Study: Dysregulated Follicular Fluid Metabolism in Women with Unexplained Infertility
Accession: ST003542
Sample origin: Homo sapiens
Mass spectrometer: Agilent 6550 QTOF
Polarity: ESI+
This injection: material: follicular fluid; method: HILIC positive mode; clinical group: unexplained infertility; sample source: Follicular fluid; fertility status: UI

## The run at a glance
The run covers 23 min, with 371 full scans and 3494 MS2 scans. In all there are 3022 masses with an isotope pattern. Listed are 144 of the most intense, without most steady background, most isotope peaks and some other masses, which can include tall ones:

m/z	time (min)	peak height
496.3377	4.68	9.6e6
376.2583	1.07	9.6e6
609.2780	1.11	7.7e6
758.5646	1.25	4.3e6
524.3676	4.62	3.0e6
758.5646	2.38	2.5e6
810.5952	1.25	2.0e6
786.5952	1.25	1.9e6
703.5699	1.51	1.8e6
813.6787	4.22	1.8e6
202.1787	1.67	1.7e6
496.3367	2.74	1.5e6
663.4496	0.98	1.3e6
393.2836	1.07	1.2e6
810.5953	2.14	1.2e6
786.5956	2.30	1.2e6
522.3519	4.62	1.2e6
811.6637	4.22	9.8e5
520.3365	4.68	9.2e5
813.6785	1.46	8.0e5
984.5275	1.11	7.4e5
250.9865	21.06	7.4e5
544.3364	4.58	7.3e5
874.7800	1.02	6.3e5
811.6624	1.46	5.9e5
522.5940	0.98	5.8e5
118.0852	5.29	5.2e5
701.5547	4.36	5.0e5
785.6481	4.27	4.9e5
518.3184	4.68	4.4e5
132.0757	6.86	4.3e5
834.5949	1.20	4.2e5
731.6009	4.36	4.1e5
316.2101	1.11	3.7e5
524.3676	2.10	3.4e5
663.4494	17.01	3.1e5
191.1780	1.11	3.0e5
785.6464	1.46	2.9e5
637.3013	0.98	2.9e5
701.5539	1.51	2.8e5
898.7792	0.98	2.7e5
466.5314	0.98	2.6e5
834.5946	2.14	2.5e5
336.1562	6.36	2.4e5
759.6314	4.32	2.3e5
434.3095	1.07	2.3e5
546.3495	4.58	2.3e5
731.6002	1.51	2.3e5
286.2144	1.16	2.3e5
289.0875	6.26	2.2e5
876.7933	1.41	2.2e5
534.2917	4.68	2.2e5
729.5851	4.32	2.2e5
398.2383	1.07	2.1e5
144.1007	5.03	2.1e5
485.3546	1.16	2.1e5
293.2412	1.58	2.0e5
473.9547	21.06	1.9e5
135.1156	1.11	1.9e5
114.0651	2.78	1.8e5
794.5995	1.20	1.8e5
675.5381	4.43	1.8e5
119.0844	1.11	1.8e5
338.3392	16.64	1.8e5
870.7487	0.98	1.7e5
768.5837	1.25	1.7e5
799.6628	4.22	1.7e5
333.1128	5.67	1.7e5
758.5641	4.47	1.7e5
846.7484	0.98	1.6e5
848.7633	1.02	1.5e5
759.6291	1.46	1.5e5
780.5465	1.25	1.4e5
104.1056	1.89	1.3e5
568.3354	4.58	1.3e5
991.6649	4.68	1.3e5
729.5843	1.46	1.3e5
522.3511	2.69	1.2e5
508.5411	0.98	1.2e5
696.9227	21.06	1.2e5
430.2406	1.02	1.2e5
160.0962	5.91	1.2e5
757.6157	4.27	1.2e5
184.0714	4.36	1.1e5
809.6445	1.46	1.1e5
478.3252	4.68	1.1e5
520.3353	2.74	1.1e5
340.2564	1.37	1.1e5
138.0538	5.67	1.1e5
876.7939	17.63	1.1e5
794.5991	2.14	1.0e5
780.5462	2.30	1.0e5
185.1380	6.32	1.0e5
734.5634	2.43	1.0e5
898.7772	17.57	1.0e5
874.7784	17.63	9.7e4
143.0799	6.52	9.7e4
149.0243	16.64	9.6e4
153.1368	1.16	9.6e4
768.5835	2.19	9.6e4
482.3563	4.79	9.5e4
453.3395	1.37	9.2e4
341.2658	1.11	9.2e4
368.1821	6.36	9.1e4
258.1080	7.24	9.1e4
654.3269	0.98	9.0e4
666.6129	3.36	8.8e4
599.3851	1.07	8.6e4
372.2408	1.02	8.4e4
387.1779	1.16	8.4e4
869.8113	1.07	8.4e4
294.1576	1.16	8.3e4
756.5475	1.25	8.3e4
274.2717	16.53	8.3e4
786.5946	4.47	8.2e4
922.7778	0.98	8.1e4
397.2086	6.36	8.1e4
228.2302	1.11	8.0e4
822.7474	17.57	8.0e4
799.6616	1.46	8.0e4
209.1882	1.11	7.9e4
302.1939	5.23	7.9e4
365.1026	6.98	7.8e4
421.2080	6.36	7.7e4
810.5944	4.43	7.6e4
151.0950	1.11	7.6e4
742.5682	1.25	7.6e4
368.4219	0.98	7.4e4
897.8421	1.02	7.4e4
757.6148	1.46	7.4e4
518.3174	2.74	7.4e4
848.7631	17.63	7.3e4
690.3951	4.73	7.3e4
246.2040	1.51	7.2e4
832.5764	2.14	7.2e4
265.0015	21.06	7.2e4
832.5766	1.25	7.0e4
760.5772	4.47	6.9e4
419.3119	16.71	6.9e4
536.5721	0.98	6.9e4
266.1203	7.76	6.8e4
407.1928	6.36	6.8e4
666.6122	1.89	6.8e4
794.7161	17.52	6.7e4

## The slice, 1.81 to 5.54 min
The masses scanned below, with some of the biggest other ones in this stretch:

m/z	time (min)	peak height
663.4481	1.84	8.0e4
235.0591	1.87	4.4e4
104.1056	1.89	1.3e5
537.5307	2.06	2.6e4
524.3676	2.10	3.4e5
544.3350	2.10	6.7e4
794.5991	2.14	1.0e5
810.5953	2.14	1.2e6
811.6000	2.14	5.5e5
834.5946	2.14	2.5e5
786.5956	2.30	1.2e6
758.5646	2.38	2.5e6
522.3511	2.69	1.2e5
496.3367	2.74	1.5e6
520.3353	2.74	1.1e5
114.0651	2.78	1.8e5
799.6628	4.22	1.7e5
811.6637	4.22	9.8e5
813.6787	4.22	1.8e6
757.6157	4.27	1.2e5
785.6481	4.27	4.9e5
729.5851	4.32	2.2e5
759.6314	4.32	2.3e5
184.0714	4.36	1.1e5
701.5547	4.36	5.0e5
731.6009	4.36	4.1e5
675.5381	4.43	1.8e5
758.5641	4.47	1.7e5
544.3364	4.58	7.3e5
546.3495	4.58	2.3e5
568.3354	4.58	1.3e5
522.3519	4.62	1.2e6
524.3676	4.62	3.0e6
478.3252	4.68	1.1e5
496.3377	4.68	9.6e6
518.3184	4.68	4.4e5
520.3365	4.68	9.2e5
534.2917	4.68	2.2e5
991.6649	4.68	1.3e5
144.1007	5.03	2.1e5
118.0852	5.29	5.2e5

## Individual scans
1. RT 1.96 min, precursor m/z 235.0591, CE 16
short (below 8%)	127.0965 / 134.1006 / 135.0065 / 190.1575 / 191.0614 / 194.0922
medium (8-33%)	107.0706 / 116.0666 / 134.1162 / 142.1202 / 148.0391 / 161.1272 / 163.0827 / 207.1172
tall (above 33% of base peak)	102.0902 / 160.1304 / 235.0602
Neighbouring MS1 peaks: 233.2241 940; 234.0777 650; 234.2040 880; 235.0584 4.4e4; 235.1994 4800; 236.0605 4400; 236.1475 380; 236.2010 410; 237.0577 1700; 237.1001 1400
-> Fragments with one fitting formula: 127.0965 C5H11N4+, 102.0902 C5H12NO+. No confident formula. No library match.

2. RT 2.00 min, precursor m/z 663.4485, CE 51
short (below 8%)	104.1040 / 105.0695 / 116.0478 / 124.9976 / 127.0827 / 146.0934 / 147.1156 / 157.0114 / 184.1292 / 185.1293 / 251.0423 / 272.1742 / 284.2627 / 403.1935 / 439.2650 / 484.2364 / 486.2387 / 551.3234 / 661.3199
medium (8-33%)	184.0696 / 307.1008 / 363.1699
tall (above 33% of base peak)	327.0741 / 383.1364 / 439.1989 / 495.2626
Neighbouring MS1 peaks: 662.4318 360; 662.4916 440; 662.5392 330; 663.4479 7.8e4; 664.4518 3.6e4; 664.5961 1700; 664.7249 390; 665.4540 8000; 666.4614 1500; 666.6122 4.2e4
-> [M+H]+ of C42H63O4P; probably Tris(2,4-di-tert-butylphenyl)phosphate, CC(C)(C)c1ccc(OP(=O)(Oc2ccc(C(C)(C)C)cc2C(C)(C)C)Oc2ccc(C(C)(C)C)cc2C(C)(C)C)c(C(C)(C)C)c1 or a near isomer.
Assigned peaks:
  439.1989 = C26H32O4P+
  383.1364 = C22H24O4P+
  363.1699 = C27H23O+
  327.0741 = C18H16O4P+
  147.1156 = C11H15+
  105.0695 = C8H9+
Possible structures for C42H63O4P [M+H]+ (probability):
  Tris(2,4-di-tert-butylphenyl)phosphate, CC(C)(C)c1ccc(OP(=O)(Oc2ccc(C(C)(C)C)cc2C(C)(C)C)Oc2ccc(C(C)(C)C)cc2C(C)(C)C)c(C(C)(C)C)c1 (41%)
  tris(3,5-ditert-butylphenyl) phosphate, CC(C)(C)c1cc(OP(=O)(Oc2cc(C(C)(C)C)cc(C(C)(C)C)c2)Oc2cc(C(C)(C)C)cc(C(C)(C)C)c2)cc(C(C)(C)C)c1 (3%)
  something else (56%)

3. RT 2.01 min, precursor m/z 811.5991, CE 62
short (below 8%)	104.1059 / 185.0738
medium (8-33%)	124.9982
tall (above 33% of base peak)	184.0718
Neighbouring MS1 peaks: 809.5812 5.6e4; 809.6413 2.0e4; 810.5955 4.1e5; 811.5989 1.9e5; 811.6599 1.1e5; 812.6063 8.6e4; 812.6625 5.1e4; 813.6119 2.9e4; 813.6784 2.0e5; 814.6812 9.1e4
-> Probably PC 38:4, C46H84NO8P, as [M+H]+. The selected precursor is its M+1 isotope peak.

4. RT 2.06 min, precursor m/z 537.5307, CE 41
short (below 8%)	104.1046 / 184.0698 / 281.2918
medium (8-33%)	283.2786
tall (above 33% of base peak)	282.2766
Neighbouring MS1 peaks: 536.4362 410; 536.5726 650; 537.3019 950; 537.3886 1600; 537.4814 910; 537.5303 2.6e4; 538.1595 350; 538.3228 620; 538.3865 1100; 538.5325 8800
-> Composition C34H69N2O2+; not identified further. This scan alone may not settle the call.
Assigned peaks:
  282.2766 = C18H36NO+
  281.2918 = C18H37N2+

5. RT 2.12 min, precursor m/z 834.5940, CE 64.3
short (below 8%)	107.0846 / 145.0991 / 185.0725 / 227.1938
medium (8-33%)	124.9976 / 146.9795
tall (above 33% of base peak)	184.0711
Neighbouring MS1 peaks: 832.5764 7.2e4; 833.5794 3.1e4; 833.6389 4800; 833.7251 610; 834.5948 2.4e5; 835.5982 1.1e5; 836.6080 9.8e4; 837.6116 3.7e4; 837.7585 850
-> Probably PC 40:6, C48H84NO8P, as [M+H]+.
Assigned peaks:
  184.0711 = C5H15NO4P+
  124.9976 = C2H6O4P+

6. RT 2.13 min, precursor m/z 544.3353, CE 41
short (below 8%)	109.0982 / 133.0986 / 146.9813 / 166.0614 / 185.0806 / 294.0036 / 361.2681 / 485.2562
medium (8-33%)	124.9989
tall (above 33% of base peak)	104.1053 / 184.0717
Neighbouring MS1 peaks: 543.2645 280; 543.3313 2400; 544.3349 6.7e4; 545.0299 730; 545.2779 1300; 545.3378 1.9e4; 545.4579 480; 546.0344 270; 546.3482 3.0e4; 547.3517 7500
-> Ion formula probably C26H52NNaO7P+. Another ion of the same compound would help confirm this.
Assigned peaks:
  104.1053 = C5H14NO+

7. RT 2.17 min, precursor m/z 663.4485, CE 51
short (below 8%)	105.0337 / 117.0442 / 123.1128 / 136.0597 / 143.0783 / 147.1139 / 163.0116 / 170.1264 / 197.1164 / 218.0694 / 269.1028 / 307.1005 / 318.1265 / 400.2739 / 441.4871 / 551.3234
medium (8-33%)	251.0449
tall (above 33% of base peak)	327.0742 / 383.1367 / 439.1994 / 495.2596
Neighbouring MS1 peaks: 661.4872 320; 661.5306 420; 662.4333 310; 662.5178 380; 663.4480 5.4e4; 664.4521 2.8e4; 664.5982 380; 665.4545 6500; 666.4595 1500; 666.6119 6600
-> [M+H]+ of C42H63O4P; probably Tris(2,4-di-tert-butylphenyl)phosphate, CC(C)(C)c1ccc(OP(=O)(Oc2ccc(C(C)(C)C)cc2C(C)(C)C)Oc2ccc(C(C)(C)C)cc2C(C)(C)C)c(C(C)(C)C)c1 or a near isomer.
Assigned peaks:
  495.2596 = C30H40O4P+
  439.1994 = C26H32O4P+
  383.1367 = C22H24O4P+
  327.0742 = C18H16O4P+
  251.0449 = C12H12O4P+
Possible structures for C42H63O4P [M+H]+ (probability):
  Tris(2,4-di-tert-butylphenyl)phosphate, CC(C)(C)c1ccc(OP(=O)(Oc2ccc(C(C)(C)C)cc2C(C)(C)C)Oc2ccc(C(C)(C)C)cc2C(C)(C)C)c(C(C)(C)C)c1 (41%)
  tris(3,5-ditert-butylphenyl) phosphate, CC(C)(C)c1cc(OP(=O)(Oc2cc(C(C)(C)C)cc(C(C)(C)C)c2)Oc2cc(C(C)(C)C)cc(C(C)(C)C)c2)cc(C(C)(C)C)c1 (3%)
  something else (56%)

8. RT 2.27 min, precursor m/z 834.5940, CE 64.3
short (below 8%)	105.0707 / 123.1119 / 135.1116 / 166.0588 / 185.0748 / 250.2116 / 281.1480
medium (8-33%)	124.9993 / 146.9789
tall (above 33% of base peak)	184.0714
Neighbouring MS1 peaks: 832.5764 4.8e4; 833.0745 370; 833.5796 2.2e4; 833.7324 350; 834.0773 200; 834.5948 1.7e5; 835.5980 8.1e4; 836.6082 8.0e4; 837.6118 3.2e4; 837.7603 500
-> Ion formula probably C46H86NNaO8P+. Another ion of the same compound would help confirm this.
Assigned peaks:
  250.2116 = C14H29NNaO+

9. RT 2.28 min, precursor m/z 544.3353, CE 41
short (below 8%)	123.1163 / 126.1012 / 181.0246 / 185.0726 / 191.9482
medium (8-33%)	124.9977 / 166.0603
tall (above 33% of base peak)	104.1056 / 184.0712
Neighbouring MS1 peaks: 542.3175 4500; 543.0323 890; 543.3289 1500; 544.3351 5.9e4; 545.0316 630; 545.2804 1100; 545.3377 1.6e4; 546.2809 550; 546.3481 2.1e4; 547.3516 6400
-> Probably LPC 20:4, C28H50NO7P, as [M+H]+.
Assigned peaks:
  184.0712 = C5H15NO4P+
  166.0603 = C5H13NO3P+
  124.9977 = C2H6O4P+
  104.1056 = C5H14NO+

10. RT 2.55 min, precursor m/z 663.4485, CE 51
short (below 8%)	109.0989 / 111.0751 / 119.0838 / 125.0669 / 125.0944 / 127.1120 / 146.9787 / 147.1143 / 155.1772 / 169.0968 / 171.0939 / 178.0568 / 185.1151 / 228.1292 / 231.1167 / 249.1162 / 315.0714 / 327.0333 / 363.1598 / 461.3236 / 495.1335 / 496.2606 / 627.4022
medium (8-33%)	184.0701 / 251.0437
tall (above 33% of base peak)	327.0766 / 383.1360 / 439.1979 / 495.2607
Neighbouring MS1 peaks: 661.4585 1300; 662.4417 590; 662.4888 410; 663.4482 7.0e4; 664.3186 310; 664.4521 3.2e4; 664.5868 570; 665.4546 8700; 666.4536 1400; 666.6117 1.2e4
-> [M+H]+ of C42H63O4P; probably Tris(2,4-di-tert-butylphenyl)phosphate, CC(C)(C)c1ccc(OP(=O)(Oc2ccc(C(C)(C)C)cc2C(C)(C)C)Oc2ccc(C(C)(C)C)cc2C(C)(C)C)c(C(C)(C)C)c1 or a near isomer. Likely class: Organic phosphoric acids and derivatives.
Assigned peaks:
  495.2607 = C30H40O4P+
  439.1979 = C26H32O4P+
  383.1360 = C22H24O4P+
  251.0437 = C12H12O4P+
  155.1772 = C11H23+
  147.1143 = C11H15+
  125.0944 = C8H13O+
Possible structures for C42H63O4P [M+H]+ (probability):
  Tris(2,4-di-tert-butylphenyl)phosphate, CC(C)(C)c1ccc(OP(=O)(Oc2ccc(C(C)(C)C)cc2C(C)(C)C)Oc2ccc(C(C)(C)C)cc2C(C)(C)C)c(C(C)(C)C)c1 (41%)
  tris(3,5-ditert-butylphenyl) phosphate, CC(C)(C)c1cc(OP(=O)(Oc2cc(C(C)(C)C)cc(C(C)(C)C)c2)Oc2cc(C(C)(C)C)cc(C(C)(C)C)c2)cc(C(C)(C)C)c1 (3%)
  something else (56%)

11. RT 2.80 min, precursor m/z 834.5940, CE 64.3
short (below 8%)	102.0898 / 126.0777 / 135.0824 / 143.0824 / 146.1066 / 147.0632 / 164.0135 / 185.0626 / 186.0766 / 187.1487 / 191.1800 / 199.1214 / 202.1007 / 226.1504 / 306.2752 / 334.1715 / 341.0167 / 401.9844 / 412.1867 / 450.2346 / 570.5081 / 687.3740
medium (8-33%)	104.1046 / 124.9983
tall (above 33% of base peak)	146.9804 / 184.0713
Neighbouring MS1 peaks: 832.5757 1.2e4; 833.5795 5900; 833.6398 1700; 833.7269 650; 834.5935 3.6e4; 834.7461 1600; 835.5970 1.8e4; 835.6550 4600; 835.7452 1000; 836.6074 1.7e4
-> Lipid PC 40:6 (C48H84NO8P, [M+H]+); chains and positions are not fixed. This scan alone may not settle the call.
Assigned peaks:
  184.0713 = C5H15NO4P+
  124.9983 = C2H6O4P+
  102.0898 = C5H12NO+

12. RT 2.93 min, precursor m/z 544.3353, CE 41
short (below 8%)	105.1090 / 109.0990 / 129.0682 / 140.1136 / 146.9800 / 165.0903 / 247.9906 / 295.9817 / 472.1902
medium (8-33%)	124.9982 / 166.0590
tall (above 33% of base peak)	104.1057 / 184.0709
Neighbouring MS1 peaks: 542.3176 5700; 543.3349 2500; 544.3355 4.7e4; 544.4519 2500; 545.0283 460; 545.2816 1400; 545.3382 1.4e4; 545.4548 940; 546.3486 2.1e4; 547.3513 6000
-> Probably LPC 20:4, C28H50NO7P, as [M+H]+.
Assigned peaks:
  184.0709 = C5H15NO4P+
  124.9982 = C2H6O4P+
  109.0990 = C8H13+
  104.1057 = C5H14NO+

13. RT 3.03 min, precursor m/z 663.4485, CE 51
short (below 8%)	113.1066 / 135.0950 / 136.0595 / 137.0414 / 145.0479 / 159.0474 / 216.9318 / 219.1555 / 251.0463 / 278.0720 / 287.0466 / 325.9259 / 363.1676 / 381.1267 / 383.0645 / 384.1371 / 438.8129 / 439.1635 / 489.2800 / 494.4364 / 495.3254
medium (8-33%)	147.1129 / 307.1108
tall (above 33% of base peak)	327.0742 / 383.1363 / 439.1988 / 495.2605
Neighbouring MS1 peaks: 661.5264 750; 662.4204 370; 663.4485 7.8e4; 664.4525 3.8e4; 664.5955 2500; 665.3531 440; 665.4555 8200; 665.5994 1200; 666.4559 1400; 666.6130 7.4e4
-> [M+H]+ of C42H63O4P; probably Tris(2,4-di-tert-butylphenyl)phosphate, CC(C)(C)c1ccc(OP(=O)(Oc2ccc(C(C)(C)C)cc2C(C)(C)C)Oc2ccc(C(C)(C)C)cc2C(C)(C)C)c(C(C)(C)C)c1 or a near isomer.
Assigned peaks:
  495.2605 = C30H40O4P+
  439.1988 = C26H32O4P+
  383.1363 = C22H24O4P+
  363.1676 = C20H28O4P+
  327.0742 = C18H16O4P+
Possible structures for C42H63O4P [M+H]+ (probability):
  Tris(2,4-di-tert-butylphenyl)phosphate, CC(C)(C)c1ccc(OP(=O)(Oc2ccc(C(C)(C)C)cc2C(C)(C)C)Oc2ccc(C(C)(C)C)cc2C(C)(C)C)c(C(C)(C)C)c1 (41%)
  tris(3,5-ditert-butylphenyl) phosphate, CC(C)(C)c1cc(OP(=O)(Oc2cc(C(C)(C)C)cc(C(C)(C)C)c2)Oc2cc(C(C)(C)C)cc(C(C)(C)C)c2)cc(C(C)(C)C)c1 (3%)
  something else (56%)

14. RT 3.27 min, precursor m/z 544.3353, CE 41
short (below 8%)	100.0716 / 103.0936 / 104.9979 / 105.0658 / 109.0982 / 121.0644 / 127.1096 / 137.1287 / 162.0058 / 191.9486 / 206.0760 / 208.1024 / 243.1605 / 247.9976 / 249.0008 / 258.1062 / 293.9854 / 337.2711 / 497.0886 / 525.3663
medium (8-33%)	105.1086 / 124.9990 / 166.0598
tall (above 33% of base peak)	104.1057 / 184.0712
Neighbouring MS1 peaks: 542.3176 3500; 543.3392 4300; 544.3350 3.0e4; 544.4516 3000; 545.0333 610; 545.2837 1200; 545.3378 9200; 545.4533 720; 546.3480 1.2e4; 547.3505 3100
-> Probably LPC 20:4, C28H50NO7P, as [M+H]+.
Assigned peaks:
  184.0712 = C5H15NO4P+
  166.0598 = C9H10O3+•
  124.9990 = C2H6O4P+
  104.1057 = C5H14NO+

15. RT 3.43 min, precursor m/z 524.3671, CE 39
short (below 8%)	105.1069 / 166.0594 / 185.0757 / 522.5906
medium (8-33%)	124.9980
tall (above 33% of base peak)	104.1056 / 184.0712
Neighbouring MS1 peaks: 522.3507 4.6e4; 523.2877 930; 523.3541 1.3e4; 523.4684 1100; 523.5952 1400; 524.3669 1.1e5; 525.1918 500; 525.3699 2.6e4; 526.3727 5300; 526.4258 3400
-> Fragments are those of a lysophosphatidylcholine. Mass fits LPC 18:0, C26H54NO7P, as [M+H]+.
Assigned peaks:
  184.0712 = C5H15NO4P+
  124.9980 = C2H6O4P+
  104.1056 = C5H14NO+

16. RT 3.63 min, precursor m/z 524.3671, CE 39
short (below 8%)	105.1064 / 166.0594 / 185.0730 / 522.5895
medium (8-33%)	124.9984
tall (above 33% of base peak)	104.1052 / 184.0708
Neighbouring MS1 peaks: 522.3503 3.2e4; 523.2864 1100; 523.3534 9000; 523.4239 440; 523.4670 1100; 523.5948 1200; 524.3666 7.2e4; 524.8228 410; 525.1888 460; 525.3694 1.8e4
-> lysophosphatidylcholine; LPC 18:0; C26H54NO7P; [M+H]+. The spectrum gives chain length, not branching or attachment site.
Assigned peaks:
  184.0708 = C5H15NO4P+
  124.9984 = C2H6O4P+
  104.1052 = C5H14NO+

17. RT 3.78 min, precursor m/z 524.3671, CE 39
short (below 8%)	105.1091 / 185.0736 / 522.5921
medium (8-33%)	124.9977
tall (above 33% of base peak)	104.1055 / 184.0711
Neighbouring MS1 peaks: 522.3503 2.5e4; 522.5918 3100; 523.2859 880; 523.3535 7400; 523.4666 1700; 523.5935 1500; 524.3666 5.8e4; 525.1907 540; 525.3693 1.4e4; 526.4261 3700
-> Lipid: LPC 18:0 (C26H54NO7P, [M+H]+).
Assigned peaks:
  184.0711 = C5H15NO4P+
  124.9977 = C2H6O4P+
  104.1055 = C5H14NO+

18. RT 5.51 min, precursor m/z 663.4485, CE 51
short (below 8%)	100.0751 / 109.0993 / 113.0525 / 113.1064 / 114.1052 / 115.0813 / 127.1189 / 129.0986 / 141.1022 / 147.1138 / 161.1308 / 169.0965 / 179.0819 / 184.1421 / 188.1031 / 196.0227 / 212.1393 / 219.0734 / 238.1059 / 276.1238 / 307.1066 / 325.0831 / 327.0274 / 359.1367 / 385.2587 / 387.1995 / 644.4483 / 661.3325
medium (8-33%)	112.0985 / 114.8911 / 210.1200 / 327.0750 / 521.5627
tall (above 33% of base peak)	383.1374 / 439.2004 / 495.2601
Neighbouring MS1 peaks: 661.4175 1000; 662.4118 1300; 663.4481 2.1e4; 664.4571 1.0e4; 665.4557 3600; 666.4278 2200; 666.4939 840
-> Composition C42H64O4P+; not identified further.
Assigned peaks:
  495.2601 = C30H40O4P+
  383.1374 = C22H24O4P+
  359.1367 = C20H24O4P+
  327.0750 = C18H16O4P+
  307.1066 = C16H20O4P+
  179.0819 = C7H16O3P+
  169.0965 = C6H18O3P+
  161.1308 = C12H17+
  109.0993 = C8H13+

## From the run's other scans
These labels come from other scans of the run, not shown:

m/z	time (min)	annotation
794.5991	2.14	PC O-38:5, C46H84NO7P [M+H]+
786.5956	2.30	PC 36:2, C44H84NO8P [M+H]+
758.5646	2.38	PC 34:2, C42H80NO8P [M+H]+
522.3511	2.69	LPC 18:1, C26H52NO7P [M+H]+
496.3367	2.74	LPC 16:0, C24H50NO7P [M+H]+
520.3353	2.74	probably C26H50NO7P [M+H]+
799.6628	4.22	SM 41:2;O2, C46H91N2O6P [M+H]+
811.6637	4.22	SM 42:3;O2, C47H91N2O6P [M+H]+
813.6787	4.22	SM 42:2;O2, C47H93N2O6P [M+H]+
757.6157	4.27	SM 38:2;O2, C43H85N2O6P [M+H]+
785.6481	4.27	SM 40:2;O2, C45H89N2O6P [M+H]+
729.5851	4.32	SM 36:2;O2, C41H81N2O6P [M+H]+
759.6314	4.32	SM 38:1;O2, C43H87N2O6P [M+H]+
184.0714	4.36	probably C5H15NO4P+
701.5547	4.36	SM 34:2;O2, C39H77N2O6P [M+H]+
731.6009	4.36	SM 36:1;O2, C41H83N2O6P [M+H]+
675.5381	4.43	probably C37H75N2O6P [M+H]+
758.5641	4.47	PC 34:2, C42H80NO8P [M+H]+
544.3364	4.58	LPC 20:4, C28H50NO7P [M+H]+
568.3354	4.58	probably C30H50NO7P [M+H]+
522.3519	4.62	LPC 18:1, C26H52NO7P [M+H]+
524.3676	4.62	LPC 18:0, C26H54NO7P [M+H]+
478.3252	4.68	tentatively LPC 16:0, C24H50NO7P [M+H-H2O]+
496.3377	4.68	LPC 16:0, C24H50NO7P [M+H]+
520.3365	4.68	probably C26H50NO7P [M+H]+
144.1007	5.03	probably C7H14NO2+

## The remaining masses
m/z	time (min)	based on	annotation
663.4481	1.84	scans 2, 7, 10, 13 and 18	likely Tris(2,4-di-tert-butylphenyl)phosphate or an isomer, C42H63O4P [M+H]+, usually a lab contaminant
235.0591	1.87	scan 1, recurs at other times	unknown (perhaps background, or a peak's tail)
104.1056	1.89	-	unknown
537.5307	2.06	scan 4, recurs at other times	probably C34H69N2O2+ (perhaps background, or a peak's tail)
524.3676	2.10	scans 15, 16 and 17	LPC 18:0, C26H54NO7P [M+H]+
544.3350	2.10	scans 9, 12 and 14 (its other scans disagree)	likely LPC 20:4, C28H50NO7P [M+H]+
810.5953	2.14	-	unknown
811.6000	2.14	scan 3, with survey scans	probably an isotope peak of 810.5953
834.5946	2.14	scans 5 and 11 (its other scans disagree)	likely PC 40:6, C48H84NO8P [M+H]+
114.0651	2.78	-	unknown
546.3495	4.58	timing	probably [M+Na]+ of the molecule that gives 524.3676 (LPC 18:0)
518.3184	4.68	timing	probably [M+Na]+ of the molecule that gives 496.3377 (LPC 16:0)
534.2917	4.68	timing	probably [M+K]+ of the molecule that gives 496.3377 (LPC 16:0)
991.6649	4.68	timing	probably [2M+H]+ of the molecule that gives 496.3377 (LPC 16:0)
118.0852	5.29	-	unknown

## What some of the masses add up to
- At 4.62 min, 2 masses probably come from one molecule, LPC 18:0 (C26H54NO7P): 524.3676 [M+H]+ and 546.3495 [M+Na]+.
- At 4.68 min, 4 masses probably come from one molecule, LPC 16:0 (C24H50NO7P): 496.3377 [M+H]+, 518.3184 [M+Na]+, 534.2917 [M+K]+ and 991.6649 [2M+H]+.